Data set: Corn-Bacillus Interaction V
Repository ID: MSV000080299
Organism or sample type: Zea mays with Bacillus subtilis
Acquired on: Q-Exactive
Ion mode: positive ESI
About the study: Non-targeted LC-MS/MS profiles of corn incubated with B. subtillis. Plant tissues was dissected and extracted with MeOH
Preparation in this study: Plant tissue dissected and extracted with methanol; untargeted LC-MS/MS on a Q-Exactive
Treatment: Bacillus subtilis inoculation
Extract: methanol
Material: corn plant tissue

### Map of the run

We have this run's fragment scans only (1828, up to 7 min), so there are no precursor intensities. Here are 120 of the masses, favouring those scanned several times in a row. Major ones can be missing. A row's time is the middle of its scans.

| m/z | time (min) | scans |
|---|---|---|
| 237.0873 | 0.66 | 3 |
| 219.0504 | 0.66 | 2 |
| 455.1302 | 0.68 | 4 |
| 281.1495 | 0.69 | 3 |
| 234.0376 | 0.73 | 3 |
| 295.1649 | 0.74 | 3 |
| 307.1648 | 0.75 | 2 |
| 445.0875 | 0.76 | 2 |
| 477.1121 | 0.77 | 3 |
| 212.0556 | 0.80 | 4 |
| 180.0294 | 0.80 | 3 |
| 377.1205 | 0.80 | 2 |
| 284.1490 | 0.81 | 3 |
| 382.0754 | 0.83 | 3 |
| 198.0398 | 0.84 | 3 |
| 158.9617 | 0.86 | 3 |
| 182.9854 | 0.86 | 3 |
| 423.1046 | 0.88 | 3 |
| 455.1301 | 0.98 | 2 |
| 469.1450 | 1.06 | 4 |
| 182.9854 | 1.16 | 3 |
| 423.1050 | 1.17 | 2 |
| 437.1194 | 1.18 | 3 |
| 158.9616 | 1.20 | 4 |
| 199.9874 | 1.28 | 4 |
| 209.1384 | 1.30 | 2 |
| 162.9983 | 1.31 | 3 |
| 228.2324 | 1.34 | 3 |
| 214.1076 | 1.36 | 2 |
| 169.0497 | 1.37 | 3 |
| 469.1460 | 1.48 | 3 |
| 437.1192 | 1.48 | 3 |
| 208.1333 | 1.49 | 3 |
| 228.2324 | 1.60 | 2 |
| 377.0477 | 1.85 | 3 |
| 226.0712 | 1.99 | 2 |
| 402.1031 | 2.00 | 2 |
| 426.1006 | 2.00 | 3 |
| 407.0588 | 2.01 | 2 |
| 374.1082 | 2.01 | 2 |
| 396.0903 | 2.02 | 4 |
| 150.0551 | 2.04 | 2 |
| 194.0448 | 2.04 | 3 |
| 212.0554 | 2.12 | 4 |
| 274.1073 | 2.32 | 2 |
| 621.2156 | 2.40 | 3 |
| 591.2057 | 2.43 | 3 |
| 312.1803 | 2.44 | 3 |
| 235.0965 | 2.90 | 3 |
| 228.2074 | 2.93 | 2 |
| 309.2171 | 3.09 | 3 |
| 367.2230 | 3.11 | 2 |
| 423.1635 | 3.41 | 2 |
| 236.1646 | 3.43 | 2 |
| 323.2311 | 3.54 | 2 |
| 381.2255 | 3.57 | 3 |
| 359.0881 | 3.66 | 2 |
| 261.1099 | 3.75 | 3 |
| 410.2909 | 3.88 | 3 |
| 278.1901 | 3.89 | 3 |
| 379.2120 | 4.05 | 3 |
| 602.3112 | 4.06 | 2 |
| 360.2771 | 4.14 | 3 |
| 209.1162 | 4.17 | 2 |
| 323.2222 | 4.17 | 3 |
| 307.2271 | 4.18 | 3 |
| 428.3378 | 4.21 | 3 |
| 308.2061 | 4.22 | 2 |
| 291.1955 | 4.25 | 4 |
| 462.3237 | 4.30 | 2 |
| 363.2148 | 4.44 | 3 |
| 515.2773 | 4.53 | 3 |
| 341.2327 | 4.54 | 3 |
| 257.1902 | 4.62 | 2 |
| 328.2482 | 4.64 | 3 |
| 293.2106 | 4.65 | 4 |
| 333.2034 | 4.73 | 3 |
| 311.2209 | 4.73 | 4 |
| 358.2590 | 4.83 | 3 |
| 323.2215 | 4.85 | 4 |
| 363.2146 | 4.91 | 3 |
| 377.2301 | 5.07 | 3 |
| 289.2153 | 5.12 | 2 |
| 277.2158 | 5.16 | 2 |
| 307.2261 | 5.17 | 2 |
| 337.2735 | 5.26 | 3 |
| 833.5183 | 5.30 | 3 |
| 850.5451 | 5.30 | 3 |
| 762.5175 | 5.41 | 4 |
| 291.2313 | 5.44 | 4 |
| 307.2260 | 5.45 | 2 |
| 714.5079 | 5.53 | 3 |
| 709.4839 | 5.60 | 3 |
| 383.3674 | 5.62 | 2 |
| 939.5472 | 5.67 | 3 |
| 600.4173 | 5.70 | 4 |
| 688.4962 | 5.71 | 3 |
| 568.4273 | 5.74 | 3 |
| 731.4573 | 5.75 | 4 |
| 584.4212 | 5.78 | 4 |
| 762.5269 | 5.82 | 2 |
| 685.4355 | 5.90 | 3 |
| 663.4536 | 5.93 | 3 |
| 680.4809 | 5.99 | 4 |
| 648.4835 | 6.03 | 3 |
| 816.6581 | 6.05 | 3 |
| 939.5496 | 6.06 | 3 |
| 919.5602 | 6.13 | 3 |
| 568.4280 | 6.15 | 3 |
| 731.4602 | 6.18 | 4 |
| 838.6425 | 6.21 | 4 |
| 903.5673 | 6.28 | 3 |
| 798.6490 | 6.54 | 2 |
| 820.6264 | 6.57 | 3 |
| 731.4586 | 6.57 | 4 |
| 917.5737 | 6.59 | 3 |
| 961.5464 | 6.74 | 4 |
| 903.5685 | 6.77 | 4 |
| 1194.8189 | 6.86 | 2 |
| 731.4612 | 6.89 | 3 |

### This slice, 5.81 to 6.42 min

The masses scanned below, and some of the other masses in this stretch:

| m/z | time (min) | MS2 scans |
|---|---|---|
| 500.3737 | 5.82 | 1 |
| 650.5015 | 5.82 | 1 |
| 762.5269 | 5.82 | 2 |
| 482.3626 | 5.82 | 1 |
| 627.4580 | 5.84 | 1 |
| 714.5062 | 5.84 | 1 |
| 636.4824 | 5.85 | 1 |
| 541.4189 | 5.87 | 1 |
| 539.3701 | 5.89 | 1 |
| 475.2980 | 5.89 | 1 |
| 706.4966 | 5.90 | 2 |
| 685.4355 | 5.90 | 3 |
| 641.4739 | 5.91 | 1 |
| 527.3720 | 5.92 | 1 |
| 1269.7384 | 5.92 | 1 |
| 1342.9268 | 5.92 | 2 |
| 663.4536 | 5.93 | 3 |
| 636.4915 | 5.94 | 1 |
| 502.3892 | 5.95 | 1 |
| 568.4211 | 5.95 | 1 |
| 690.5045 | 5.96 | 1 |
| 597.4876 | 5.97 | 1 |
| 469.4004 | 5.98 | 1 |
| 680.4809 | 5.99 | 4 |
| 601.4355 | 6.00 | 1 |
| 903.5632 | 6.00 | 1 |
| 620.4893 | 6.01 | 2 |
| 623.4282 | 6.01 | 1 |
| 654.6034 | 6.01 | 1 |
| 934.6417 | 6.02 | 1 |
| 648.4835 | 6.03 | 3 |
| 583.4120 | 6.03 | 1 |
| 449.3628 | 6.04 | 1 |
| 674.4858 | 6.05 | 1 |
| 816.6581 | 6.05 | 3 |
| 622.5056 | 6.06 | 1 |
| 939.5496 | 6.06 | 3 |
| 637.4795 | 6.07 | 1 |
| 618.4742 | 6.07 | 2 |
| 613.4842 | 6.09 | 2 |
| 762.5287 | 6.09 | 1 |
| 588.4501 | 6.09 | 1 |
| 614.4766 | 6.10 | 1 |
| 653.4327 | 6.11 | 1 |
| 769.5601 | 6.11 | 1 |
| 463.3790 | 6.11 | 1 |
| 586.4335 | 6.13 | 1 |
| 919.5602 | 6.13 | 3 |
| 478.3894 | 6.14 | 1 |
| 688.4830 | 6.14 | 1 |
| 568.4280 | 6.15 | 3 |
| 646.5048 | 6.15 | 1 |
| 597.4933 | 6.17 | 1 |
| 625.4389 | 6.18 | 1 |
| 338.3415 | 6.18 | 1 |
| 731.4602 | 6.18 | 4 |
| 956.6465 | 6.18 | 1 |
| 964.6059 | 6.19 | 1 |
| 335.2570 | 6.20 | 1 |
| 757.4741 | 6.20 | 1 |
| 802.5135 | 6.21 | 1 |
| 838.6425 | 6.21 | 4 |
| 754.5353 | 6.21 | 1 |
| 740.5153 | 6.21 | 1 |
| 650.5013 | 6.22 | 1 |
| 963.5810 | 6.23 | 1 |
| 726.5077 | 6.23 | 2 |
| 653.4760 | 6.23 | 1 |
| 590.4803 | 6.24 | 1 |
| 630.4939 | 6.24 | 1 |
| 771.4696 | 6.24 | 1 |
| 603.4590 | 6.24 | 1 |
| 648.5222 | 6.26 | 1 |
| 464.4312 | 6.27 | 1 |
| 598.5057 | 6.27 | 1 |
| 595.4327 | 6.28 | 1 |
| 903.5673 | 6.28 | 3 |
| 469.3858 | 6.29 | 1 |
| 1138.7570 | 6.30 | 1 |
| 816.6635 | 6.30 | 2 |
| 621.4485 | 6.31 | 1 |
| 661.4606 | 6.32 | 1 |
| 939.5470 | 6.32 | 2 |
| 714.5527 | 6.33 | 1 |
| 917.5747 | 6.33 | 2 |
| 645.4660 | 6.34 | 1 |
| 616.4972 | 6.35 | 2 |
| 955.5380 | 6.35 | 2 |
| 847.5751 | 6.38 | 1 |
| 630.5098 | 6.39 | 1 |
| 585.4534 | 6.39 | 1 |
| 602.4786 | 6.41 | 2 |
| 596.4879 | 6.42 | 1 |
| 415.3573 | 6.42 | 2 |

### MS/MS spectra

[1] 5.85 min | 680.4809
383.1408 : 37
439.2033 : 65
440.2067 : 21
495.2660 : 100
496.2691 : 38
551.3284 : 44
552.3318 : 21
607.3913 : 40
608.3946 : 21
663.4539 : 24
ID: [M+NH4]+ of C42H63O4P, probably Tris(2,4-di-tert-butylphenyl)phosphate, CC(C)(C)c1ccc(OP(=O)(Oc2ccc(C(C)(C)C)cc2C(C)(C)C)Oc2ccc(C(C)(C)C)cc2C(C)(C)C)c(C(C)(C)C)c1. Estimated probability 0.86.
Annotated peaks: 383.1408: C22H24O4P+; 439.2033: C26H32O4P+; 495.2660: C30H40O4P+; 551.3284: C34H48O4P+; 607.3913: C38H56O4P+; 663.4539: C42H64O4P+
Possible structures for C42H63O4P [M+NH4]+ (probability): 86% Tris(2,4-di-tert-butylphenyl)phosphate, CC(C)(C)c1ccc(OP(=O)(Oc2ccc(C(C)(C)C)cc2C(C)(C)C)Oc2ccc(C(C)(C)C)cc2C(C)(C)C)c(C(C)(C)C)c1; 14% not listed

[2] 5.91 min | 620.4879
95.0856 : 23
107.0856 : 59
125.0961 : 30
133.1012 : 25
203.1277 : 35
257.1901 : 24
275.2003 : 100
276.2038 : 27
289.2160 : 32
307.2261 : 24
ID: Ion formula probably C37H66NO6+. Estimated probability 0.56.
Annotated peaks: 95.0856: C7H11+; 107.0856: C8H11+; 125.0961: C8H13O+; 133.1012: C10H13+; 203.1277: C10H19O4+; 257.1901: C18H25O+; 275.2003: C18H27O2+; 289.2160: C19H29O2+; 307.2261: C19H31O3+

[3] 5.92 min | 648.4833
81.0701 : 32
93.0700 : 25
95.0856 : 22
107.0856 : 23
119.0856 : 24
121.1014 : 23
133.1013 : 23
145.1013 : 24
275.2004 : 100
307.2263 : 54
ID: Formula candidates: C38H66NO7+ 0.80. If C38H66NO7+: fragments: 307.2263 C19H31O3+, 275.2004 C18H27O2+, 145.1013 C11H13+, 133.1013 C10H13+, 121.1014 C9H13+, 119.0856 C9H11+, 107.0856 C8H11+, 95.0856 C7H11+, 93.0700 C7H9+, 81.0701 C6H9+.

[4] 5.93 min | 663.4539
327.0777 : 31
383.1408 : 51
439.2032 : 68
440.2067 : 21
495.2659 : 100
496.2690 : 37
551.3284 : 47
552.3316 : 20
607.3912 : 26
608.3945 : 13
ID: Elutes with scan 1, and together they fit one molecule, C42H63O4P, as [M+NH4]+ there and [M+H]+ here. [M+H]+ of Tris(2,4-di-tert-butylphenyl)phosphate (C42H63O4P); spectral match. CC(C)(C)c1ccc(OP(=O)(Oc2ccc(C(C)(C)C)cc2C(C)(C)C)Oc2ccc(C(C)(C)C)cc2C(C)(C)C)c(C(C)(C)C)c1 Stereochemistry is not determined.
Annotated peaks: 327.0777: C18H16O4P+; 383.1408: C22H24O4P+; 439.2032: C26H32O4P+; 495.2659: C30H40O4P+; 551.3284: C34H48O4P+; 607.3912: C38H56O4P+

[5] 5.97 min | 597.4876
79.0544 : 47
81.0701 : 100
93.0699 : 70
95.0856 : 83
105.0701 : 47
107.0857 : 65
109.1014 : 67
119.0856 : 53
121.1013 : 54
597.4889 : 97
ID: Ion formula probably C39H65O4+.
Annotated peaks: 79.0544: C6H7+; 81.0701: C6H9+; 93.0699: C7H9+; 95.0856: C7H11+; 105.0701: C8H9+; 107.0857: C8H11+; 109.1014: C8H13+; 119.0856: C9H11+; 121.1013: C9H13+; 597.4889: C39H65O4+ precursor

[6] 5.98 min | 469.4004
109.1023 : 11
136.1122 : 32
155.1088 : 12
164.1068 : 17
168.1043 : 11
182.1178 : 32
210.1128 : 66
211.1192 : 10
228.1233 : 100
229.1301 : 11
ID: Formula candidates: C27H53N2O4+ 0.53. If right, neutral C27H52N2O4, [M+H]+. If C27H53N2O4+: assigned ions: 228.1233 C11H18NO4+, 210.1128 C11H16NO3+, 182.1178 C10H16NO2+, 164.1068 C10H14NO+, 136.1122 C9H14N+.

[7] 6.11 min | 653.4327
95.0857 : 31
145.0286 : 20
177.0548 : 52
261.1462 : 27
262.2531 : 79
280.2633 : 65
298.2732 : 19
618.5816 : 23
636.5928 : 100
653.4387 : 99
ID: Fragments with one fitting formula: 95.0857 C7H11+.

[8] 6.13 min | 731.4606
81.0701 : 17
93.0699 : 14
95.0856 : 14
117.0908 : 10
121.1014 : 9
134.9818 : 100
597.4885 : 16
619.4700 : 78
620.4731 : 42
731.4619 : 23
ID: Fragments with one fitting formula: 121.1014 C9H13+, 95.0856 C7H11+, 93.0699 C7H9+, 81.0701 C6H9+.

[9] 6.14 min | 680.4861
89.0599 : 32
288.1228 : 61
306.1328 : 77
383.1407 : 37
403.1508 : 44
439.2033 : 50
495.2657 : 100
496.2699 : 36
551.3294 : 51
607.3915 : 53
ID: Fragments with one fitting formula: 89.0599 C4H9O2+. Possible markers: 89.0599 (polyethylene glycol unit).

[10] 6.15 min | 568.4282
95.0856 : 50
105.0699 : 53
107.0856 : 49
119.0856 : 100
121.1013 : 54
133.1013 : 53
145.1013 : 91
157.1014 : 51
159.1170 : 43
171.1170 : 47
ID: Formula candidates: C36H59NO2P+ 0.09. Fragments with one fitting formula: 171.1170 C13H15+, 159.1170 C12H15+, 157.1014 C12H13+, 145.1013 C11H13+, 133.1013 C10H13+, 121.1013 C9H13+, 119.0856 C9H11+, 107.0856 C8H11+, 105.0699 C8H9+, 95.0856 C7H11+.

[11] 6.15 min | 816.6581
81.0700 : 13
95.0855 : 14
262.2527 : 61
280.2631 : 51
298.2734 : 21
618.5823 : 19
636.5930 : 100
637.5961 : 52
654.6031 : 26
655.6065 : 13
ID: Ion C46H90NO10+, likely [M+H]+ of C46H89NO10; structure open. Estimated probability 0.85.
Annotated peaks: 81.0700: C6H9+; 95.0855: C7H11+; 262.2527: C18H32N+; 280.2631: C18H34NO+; 298.2734: C18H36NO2+; 618.5823: C40H76NO3+; 636.5930: C40H78NO4+; 654.6031: C40H80NO5+; 655.6065: C44H79O3+

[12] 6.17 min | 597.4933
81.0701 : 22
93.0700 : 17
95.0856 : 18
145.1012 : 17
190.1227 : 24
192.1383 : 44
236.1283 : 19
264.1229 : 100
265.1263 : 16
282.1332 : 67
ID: Fragments with one fitting formula: 145.1012 C11H13+, 95.0856 C7H11+, 93.0700 C7H9+, 81.0701 C6H9+.

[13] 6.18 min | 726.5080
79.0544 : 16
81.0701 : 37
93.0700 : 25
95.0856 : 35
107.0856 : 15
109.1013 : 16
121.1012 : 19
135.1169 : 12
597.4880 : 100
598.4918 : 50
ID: [M+NH4]+ of C40H69O8P; a weak lead is CCC=CCC=CCC=CCCCCCCCC(=O)OC(COC(=O)CCCCCCCC=CCC=CCCCCC)COP(=O)(O)OC or something close to it. Estimated probability 0.65.
Annotated peaks: 79.0544: C6H7+; 81.0701: C6H9+; 93.0700: C7H9+; 95.0856: C7H11+; 107.0856: C8H11+; 109.1013: C8H13+; 121.1012: C9H13+; 135.1169: C10H15+

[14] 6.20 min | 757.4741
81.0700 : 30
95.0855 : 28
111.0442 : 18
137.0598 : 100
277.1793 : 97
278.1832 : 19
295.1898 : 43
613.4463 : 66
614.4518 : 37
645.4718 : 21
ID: Ion formula probably C40H69O13+. Estimated probability 0.58.
Annotated peaks: 81.0700: C6H9+; 95.0855: C7H11+; 111.0442: C6H7O2+; 137.0598: C8H9O2+; 277.1793: C17H25O3+; 295.1898: C17H27O4+; 613.4463: C38H61O6+; 614.4518: C38H62O6+•; 645.4718: C39H65O7+
Possible structures for C40H70O14 [M+H-H2O]+ (probability): 10% Bionectriol A, CCC(C)CC(C)C=C(C)C(OC1OC(CO)C(O)C(O)C1O)C(C)C=C(C)C(O)C(C)C=C(C)C(O)C(C)C=C(C)C(=O)OCC(O)C(O)C(O)CO; 90% not listed

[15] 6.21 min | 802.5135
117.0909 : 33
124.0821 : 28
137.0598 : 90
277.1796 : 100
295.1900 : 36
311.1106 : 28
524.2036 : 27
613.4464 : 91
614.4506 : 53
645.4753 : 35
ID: No annotation.

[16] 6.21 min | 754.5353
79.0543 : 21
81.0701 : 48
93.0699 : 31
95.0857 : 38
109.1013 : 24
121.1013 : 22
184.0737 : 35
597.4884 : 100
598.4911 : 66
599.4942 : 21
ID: Ion C42H77NO8P+, likely [M+H]+ of C42H76NO8P; structure open. Estimated probability 0.89.
Annotated peaks: 79.0543: C6H7+; 81.0701: C6H9+; 93.0699: C7H9+; 95.0857: C7H11+; 109.1013: C8H13+; 121.1013: C9H13+; 184.0737: C5H15NO4P+

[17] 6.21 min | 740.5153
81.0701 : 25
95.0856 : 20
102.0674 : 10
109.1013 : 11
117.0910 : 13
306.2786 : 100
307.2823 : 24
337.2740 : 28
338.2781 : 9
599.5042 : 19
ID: Fragments with one fitting formula: 109.1013 C8H13+, 95.0856 C7H11+, 81.0701 C6H9+.

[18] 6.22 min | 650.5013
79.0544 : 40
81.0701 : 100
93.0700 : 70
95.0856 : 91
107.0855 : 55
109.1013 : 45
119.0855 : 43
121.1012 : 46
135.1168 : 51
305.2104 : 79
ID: Ion formula probably C38H68NO7+. A better scan would help confirm this. Estimated probability 0.74.
Annotated peaks: 79.0544: C6H7+; 81.0701: C6H9+; 93.0700: C7H9+; 95.0856: C7H11+; 107.0855: C8H11+; 109.1013: C8H13+; 119.0855: C9H11+; 121.1012: C9H13+; 135.1168: C10H15+; 305.2104: C19H29O3+

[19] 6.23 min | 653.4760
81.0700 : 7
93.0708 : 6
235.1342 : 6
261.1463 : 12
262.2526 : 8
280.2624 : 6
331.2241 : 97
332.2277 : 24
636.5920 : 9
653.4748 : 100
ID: Ion formula probably C39H66NaO6+.
Annotated peaks: 81.0700: C6H9+; 93.0708: C7H9+; 235.1342: C14H19O3+; 261.1463: C14H22NaO3+; 331.2241: C19H32NaO3+; 653.4748: C39H66NaO6+ precursor

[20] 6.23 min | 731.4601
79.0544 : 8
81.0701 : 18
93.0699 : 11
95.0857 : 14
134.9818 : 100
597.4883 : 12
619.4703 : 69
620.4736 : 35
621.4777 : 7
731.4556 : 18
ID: Fragments with one fitting formula: 95.0857 C7H11+, 93.0699 C7H9+, 81.0701 C6H9+, 79.0544 C6H7+.

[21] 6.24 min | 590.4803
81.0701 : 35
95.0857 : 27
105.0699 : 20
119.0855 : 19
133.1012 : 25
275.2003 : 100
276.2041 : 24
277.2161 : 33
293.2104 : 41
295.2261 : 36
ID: Ion C36H64NO5+, likely [M+NH4]+ of C36H60O5; structure open. A better scan would help confirm this. Estimated probability 0.82.
Annotated peaks: 81.0701: C6H9+; 95.0857: C7H11+; 105.0699: C8H9+; 119.0855: C9H11+; 133.1012: C10H13+; 275.2003: C18H27O2+; 277.2161: C18H29O2+; 293.2104: C18H29O3+; 295.2261: C18H31O3+

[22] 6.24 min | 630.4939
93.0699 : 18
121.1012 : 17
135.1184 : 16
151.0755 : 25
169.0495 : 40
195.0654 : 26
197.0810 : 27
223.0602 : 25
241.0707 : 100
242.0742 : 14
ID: Ion formula probably C35H68NO8+. Another ion of the same compound would help confirm this. Estimated probability 0.71.
Annotated peaks: 93.0699: C7H9+; 121.1012: C9H13+; 151.0755: C9H11O2+; 169.0495: C8H9O4+; 195.0654: C10H11O4+; 197.0810: C10H13O4+; 223.0602: C11H11O5+; 241.0707: C11H13O6+

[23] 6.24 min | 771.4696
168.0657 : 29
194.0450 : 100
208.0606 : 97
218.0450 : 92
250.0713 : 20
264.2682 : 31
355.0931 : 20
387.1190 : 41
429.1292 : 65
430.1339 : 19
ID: Not annotated.

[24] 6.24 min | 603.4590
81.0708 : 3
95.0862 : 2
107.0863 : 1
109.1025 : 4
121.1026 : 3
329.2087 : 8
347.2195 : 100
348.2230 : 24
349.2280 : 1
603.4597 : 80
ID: Ion C35H64NaO6+, likely [M+Na]+ of C35H64O6; structure open. A better scan would help confirm this. Estimated probability 0.72.
Annotated peaks: 329.2087: C19H30NaO3+; 347.2195: C19H32NaO4+; 603.4597: C35H64NaO6+ precursor

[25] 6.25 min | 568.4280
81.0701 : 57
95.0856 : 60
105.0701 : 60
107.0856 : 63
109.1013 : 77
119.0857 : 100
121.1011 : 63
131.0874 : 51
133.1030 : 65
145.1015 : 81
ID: Fragments with one fitting formula: 145.1015 C11H13+, 121.1011 C9H13+, 119.0857 C9H11+, 109.1013 C8H13+, 107.0856 C8H11+, 105.0701 C8H9+, 95.0856 C7H11+, 81.0701 C6H9+.

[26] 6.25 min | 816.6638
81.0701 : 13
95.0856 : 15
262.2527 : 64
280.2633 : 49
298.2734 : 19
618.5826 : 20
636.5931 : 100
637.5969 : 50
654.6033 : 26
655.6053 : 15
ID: Fragments with one fitting formula: 95.0856 C7H11+, 81.0701 C6H9+.

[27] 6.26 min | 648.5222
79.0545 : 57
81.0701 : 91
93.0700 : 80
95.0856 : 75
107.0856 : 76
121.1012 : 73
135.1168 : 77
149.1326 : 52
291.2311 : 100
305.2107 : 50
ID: Ion formula probably C39H70NO6+.
Annotated peaks: 79.0545: C6H7+; 81.0701: C6H9+; 93.0700: C7H9+; 95.0856: C7H11+; 107.0856: C8H11+; 121.1012: C9H13+; 135.1168: C10H15+; 149.1326: C11H17+; 291.2311: C19H31O2+; 305.2107: C19H29O3+

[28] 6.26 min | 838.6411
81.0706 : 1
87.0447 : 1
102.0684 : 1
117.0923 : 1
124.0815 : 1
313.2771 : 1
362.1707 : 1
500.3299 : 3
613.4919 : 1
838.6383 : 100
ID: Fragments with one fitting formula: 87.0447 C4H7O2+, 81.0706 C6H9+.

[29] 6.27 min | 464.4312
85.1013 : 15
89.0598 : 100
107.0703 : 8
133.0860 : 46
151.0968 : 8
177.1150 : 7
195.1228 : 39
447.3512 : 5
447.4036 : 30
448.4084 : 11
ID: [M+NH4]+ of C26H54O5; a weak lead is 2-[2-[2-(2-octadecoxyethoxy)ethoxy]ethoxy]ethanol, CCCCCCCCCCCCCCCCCCOCCOCCOCCOCCO or something close to it. Estimated probability 0.69.
Annotated peaks: 85.1013: C6H13+; 107.0703: C4H11O3+; 151.0968: C6H15O4+; 195.1228: C8H19O5+; 447.4036: C26H55O5+

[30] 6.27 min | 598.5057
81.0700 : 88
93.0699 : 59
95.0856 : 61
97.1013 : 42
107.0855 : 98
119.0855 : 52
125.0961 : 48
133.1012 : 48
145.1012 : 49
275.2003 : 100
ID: Appears at about the same time as scan 24, and the two masses fit one molecule, C35H64O6, as [M+Na]+ there and [M+NH4]+ here. That would make the ion C35H68NO6+.
Annotated peaks: 81.0700: C6H9+; 93.0699: C7H9+; 95.0856: C7H11+; 97.1013: C7H13+; 107.0855: C8H11+; 119.0855: C9H11+; 125.0961: C8H13O+; 133.1012: C10H13+; 145.1012: C11H13+; 275.2003: C18H27O2+

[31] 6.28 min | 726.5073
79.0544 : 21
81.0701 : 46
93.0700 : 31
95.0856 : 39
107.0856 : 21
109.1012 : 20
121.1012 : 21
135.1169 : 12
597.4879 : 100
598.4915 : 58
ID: [M+NH4]+ of C40H69O8P; a weak lead is CCC=CCC=CCC=CCCCCCCCC(=O)OC(COC(=O)CCCCCCCC=CCC=CCCCCC)COP(=O)(O)OC or something close to it. Estimated probability 0.65.
Annotated peaks: 79.0544: C6H7+; 81.0701: C6H9+; 93.0700: C7H9+; 95.0856: C7H11+; 107.0856: C8H11+; 109.1012: C8H13+; 121.1012: C9H13+; 135.1169: C10H15+

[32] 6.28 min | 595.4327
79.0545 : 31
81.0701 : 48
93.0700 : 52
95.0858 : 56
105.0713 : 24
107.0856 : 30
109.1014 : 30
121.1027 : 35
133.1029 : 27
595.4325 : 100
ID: Appears at about the same time as scan 21, and the two masses fit one molecule, C36H60O5, as [M+NH4]+ there and [M+Na]+ here. That would make the ion C36H60NaO5+.
Annotated peaks: 79.0545: C6H7+; 81.0701: C6H9+; 93.0700: C7H9+; 95.0858: C7H11+; 107.0856: C8H11+; 109.1014: C8H13+; 595.4325: C36H60NaO5+ precursor

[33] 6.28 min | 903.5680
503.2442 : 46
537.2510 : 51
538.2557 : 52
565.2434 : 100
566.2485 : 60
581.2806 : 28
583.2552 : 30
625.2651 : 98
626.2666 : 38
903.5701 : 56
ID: Unassigned.

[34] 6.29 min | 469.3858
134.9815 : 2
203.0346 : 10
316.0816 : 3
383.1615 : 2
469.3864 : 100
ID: Comes out with scan 29, and the two masses fit one molecule, C26H54O5, as [M+NH4]+ there and [M+Na]+ here. That would make the ion C26H54NaO5+.

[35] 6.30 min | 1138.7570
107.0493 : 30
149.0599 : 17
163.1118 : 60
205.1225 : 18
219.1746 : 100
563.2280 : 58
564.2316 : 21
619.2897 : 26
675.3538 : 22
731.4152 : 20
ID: Ion formula probably C69H104NO12+. Estimated probability 0.55.
Annotated peaks: 107.0493: C7H7O+; 149.0599: C9H9O2+; 163.1118: C11H15O+; 205.1225: C13H17O2+; 219.1746: C15H23O+; 675.3538: C40H51O9+; 731.4152: C44H59O9+
Possible structures for C69H100O12 [M+NH4]+ (probability): 11% CC(C)(C)c1cc(CCC(=O)OC(OC(=O)CCc2cc(C(C)(C)C)c(O)c(C(C)(C)C)c2)(OC(=O)CCc2cc(C(C)(C)C)c(O)c(C(C)(C)C)c2)OC(=O)CCc2cc(C(C)(C)C)c(O)c(C(C)(C)C)c2)cc(C(C)(C)C)c1O; 9% CC(C)(C)c1cc(CCC(=O)OCC(COC(=O)CCc2cc(C(C)(C)C)c(O)c(C(C)(C)C)c2)(COC(=O)CCc2cc(C(C)(C)C)c(O)c(C(C)(C)C)c2)COC(=O)CCc2cc(C(C)(C)C)c(O)c(C(C)(C)C)c2)ccc1O; 80% not listed

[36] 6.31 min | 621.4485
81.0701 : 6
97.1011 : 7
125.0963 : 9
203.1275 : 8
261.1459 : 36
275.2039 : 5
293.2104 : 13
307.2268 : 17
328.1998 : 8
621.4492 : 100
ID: Ion formula probably C38H62NaO5+. Another ion of the same compound would help confirm this. Estimated probability 0.73.
Annotated peaks: 81.0701: C6H9+; 97.1011: C7H13+; 125.0963: C8H13O+; 203.1275: C10H19O4+; 261.1459: C14H22NaO3+; 307.2268: C19H31O3+; 328.1998: C19H29NaO3+•; 621.4492: C38H62NaO5+ precursor

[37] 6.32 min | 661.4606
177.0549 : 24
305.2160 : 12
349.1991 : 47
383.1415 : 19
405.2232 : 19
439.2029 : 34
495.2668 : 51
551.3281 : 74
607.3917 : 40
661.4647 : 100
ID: Ion formula probably C37H66NaO8+. Some main peaks are unassigned, so the spectrum may be mixed.

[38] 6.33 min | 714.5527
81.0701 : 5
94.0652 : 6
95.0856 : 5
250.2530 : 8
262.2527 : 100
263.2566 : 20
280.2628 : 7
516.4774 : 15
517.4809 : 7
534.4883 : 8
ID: A weak lead: HexCer 34:2;O3, C40H75NO9, [M+H]+. Estimated probability 0.51.
Annotated peaks: 81.0701: C6H9+; 94.0652: C6H8N+; 95.0856: C7H11+; 250.2530: C17H32N+; 262.2527: C18H32N+; 280.2628: C18H34NO+; 516.4774: C34H62NO2+; 534.4883: C34H64NO3+

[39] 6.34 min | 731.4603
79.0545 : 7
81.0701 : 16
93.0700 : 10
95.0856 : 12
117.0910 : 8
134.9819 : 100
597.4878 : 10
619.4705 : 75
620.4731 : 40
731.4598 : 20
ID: Fragments with one fitting formula: 95.0856 C7H11+, 93.0700 C7H9+, 81.0701 C6H9+, 79.0545 C6H7+.

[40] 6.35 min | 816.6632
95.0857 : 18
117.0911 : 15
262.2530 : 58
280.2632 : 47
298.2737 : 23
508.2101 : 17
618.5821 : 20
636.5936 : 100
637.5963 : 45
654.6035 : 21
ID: Fragments with one fitting formula: 95.0857 C7H11+.

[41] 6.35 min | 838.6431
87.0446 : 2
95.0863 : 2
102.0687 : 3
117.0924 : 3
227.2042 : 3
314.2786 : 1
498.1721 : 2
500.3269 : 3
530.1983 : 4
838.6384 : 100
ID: Fragments with one fitting formula: 95.0863 C7H11+, 87.0446 C4H7O2+.

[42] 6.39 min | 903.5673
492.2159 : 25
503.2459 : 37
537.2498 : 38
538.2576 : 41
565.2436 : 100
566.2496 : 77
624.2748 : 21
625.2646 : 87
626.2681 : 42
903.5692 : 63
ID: Ion C55H75N4O7+, likely [M+H]+ of C55H74N4O7; structure open. Estimated probability 0.89. Likely class: Tetrapyrroles and derivatives.
Annotated peaks: 537.2498: C32H33N4O4+; 565.2436: C33H33N4O5+; 566.2496: C33H34N4O5+•; 625.2646: C35H37N4O7+; 903.5692: C55H75N4O7+ precursor
Possible structures for C55H74N4O7 [M+H]+ (probability): 9% C=Cc1c(C)c2cc3nc(c4c5nc(cc6[nH]c(cc1[nH]2)c(C)c6CC)C(C)=C5C(=O)OC4(O)C(=O)OC)C(CCC(=O)OCC=C(C)CCCC(C)CCCC(C)CCCC(C)C)C3C; 7% CCC1=C(C)C2=NC1=CC1=C(C)C3=C(O)C(O)(C(=O)OC)C(=C4NC(=CC5=NC(=C2)C(C(C)=O)=C5C)C(C)C4CCC(=O)OCC=C(C)CCCC(C)CCCC(C)CCCC(C)C)C3=N1; 84% not listed

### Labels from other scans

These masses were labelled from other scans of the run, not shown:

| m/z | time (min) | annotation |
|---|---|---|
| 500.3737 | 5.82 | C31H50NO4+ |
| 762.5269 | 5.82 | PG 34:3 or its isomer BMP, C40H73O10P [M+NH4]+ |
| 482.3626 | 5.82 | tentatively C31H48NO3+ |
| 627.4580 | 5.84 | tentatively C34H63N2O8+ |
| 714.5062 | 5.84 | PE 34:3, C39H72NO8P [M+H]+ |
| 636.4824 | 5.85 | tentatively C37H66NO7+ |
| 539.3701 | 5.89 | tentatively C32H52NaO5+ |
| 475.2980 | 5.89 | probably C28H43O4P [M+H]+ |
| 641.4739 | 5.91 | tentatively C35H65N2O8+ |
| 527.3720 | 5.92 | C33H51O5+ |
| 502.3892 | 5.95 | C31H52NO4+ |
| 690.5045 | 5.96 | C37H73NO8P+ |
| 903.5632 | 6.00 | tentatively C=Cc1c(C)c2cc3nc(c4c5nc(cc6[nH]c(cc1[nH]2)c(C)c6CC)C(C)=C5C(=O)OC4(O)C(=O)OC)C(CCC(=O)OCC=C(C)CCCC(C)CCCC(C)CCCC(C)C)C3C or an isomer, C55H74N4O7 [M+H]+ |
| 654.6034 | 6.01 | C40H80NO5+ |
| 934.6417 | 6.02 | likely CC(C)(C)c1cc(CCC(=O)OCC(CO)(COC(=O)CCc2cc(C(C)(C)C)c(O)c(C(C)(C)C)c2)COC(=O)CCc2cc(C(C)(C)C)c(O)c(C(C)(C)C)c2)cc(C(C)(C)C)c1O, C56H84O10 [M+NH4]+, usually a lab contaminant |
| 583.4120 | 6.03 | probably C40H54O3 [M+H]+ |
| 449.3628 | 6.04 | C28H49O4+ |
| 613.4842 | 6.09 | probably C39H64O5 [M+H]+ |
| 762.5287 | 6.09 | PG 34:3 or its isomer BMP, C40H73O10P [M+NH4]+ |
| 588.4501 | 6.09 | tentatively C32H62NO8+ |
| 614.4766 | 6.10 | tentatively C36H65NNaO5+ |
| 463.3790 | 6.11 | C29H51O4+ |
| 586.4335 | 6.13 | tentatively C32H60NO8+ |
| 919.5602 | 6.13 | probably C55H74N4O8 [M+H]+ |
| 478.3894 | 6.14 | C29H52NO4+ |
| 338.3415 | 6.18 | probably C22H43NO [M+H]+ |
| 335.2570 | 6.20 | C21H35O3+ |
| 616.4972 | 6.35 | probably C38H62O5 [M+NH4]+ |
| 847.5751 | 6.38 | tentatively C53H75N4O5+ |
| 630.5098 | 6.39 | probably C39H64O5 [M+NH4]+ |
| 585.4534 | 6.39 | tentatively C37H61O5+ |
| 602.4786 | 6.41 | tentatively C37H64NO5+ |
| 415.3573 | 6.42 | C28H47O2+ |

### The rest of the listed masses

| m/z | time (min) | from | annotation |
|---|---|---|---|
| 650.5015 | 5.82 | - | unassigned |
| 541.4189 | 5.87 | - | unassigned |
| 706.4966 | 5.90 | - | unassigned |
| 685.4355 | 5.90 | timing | probably [M+Na]+ of the molecule that gives 663.4536 (putatively Tris(2,4-di-tert-butylphenyl)phosphate), usually a lab contaminant |
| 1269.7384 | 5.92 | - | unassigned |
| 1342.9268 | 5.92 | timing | probably [2M+NH4]+ of the molecule that gives 663.4536 (putatively Tris(2,4-di-tert-butylphenyl)phosphate), usually a lab contaminant |
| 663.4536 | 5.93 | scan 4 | putatively Tris(2,4-di-tert-butylphenyl)phosphate, C42H63O4P [M+H]+, usually a lab contaminant |
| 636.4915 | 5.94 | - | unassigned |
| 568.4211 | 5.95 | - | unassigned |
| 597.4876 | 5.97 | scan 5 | tentatively C39H65O4+ |
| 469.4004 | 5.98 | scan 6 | unassigned |
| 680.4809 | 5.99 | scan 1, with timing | probably [M+NH4]+ of the molecule that gives 663.4536 (putatively Tris(2,4-di-tert-butylphenyl)phosphate), usually a lab contaminant |
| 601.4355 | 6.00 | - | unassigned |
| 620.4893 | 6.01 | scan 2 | tentatively C37H66NO6+ |
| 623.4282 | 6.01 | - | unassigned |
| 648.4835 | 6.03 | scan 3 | unassigned |
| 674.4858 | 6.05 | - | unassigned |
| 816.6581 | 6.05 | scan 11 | probably C46H89NO10 [M+H]+ |
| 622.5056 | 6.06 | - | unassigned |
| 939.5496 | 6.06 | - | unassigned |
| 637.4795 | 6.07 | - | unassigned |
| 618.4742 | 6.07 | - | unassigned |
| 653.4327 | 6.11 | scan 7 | unassigned |
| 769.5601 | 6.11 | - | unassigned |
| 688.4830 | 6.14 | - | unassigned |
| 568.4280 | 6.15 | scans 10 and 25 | unassigned |
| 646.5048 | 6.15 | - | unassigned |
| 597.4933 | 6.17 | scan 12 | unassigned |
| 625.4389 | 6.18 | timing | probably [M+2Na-H]+ of the molecule that gives 603.4590 (C35H64O6) |
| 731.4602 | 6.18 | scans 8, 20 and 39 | unassigned |
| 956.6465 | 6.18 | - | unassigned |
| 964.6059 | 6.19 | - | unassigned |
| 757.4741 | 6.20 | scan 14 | tentatively C40H69O13+ |
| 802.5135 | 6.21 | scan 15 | unassigned |
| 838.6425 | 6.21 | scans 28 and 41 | unassigned |
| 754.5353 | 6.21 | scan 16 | probably C42H76NO8P [M+H]+ |
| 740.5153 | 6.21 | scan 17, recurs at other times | unassigned (perhaps background, or a peak's tail) |
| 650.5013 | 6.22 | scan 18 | tentatively C38H68NO7+ |
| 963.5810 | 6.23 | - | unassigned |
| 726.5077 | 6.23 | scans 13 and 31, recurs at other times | tentatively CCC=CCC=CCC=CCCCCCCCC(=O)OC(COC(=O)CCCCCCCC=CCC=CCCCCC)COP(=O)(O)OC or an isomer, C40H69O8P [M+NH4]+ (perhaps background, or a peak's tail) |
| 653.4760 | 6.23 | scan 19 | tentatively C39H66NaO6+ |
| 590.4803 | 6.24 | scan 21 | probably C36H60O5 [M+NH4]+ |
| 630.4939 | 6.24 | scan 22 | tentatively C35H68NO8+ |
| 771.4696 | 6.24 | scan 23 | unassigned |
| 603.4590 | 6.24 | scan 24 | probably C35H64O6 [M+Na]+ |
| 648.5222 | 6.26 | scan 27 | tentatively C39H70NO6+ |
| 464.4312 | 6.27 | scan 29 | tentatively 2-[2-[2-(2-octadecoxyethoxy)ethoxy]ethoxy]ethanol or an isomer, C26H54O5 [M+NH4]+, usually a lab contaminant |
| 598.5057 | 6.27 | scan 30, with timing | probably [M+NH4]+ of the molecule that gives 603.4590 (C35H64O6) |
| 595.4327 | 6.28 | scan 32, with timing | probably [M+Na]+ of the molecule that gives 590.4803 (C36H60O5) |
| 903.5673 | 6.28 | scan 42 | probably C55H74N4O7 [M+H]+ |
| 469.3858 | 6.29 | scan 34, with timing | probably [M+Na]+ of the molecule that gives 464.4312 (C26H54O5), usually a lab contaminant |
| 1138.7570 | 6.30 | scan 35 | tentatively C69H104NO12+ |
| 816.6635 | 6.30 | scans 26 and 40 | unassigned |
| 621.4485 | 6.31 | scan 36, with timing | probably [M+Na]+ of the molecule that gives 616.4972 (C38H62O5) |
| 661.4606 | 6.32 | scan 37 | tentatively C37H66NaO8+ (the spectrum may be mixed) |
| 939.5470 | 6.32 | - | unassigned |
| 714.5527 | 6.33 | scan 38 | tentatively HexCer 34:2;O3, C40H75NO9 [M+H]+ |
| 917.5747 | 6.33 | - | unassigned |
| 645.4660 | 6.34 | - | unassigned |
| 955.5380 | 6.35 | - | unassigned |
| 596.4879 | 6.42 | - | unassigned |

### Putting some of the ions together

- At 5.93 min, 4 masses probably come from one molecule, putatively Tris(2,4-di-tert-butylphenyl)phosphate (C42H63O4P), usually a lab contaminant: 663.4536 [M+H]+, 685.4355 [M+Na]+, 680.4809 [M+NH4]+ and 1342.9268 [2M+NH4]+.
- At 6.24 min, 2 masses probably come from one molecule, C36H60O5: 590.4803 [M+NH4]+ and 595.4327 [M+Na]+.
- At 6.24 min, 3 masses probably come from one molecule, C35H64O6: 603.4590 [M+Na]+, 598.5057 [M+NH4]+ and 625.4389 [M+2Na-H]+.
- At 6.27 min, 2 masses probably come from one molecule, tentatively 2-[2-[2-(2-octadecoxyethoxy)ethoxy]ethoxy]ethanol or an isomer (C26H54O5), usually a lab contaminant: 464.4312 [M+NH4]+ and 469.3858 [M+Na]+.
- At 6.35 min, 2 masses probably come from one molecule, C38H62O5: 616.4972 [M+NH4]+ and 621.4485 [M+Na]+.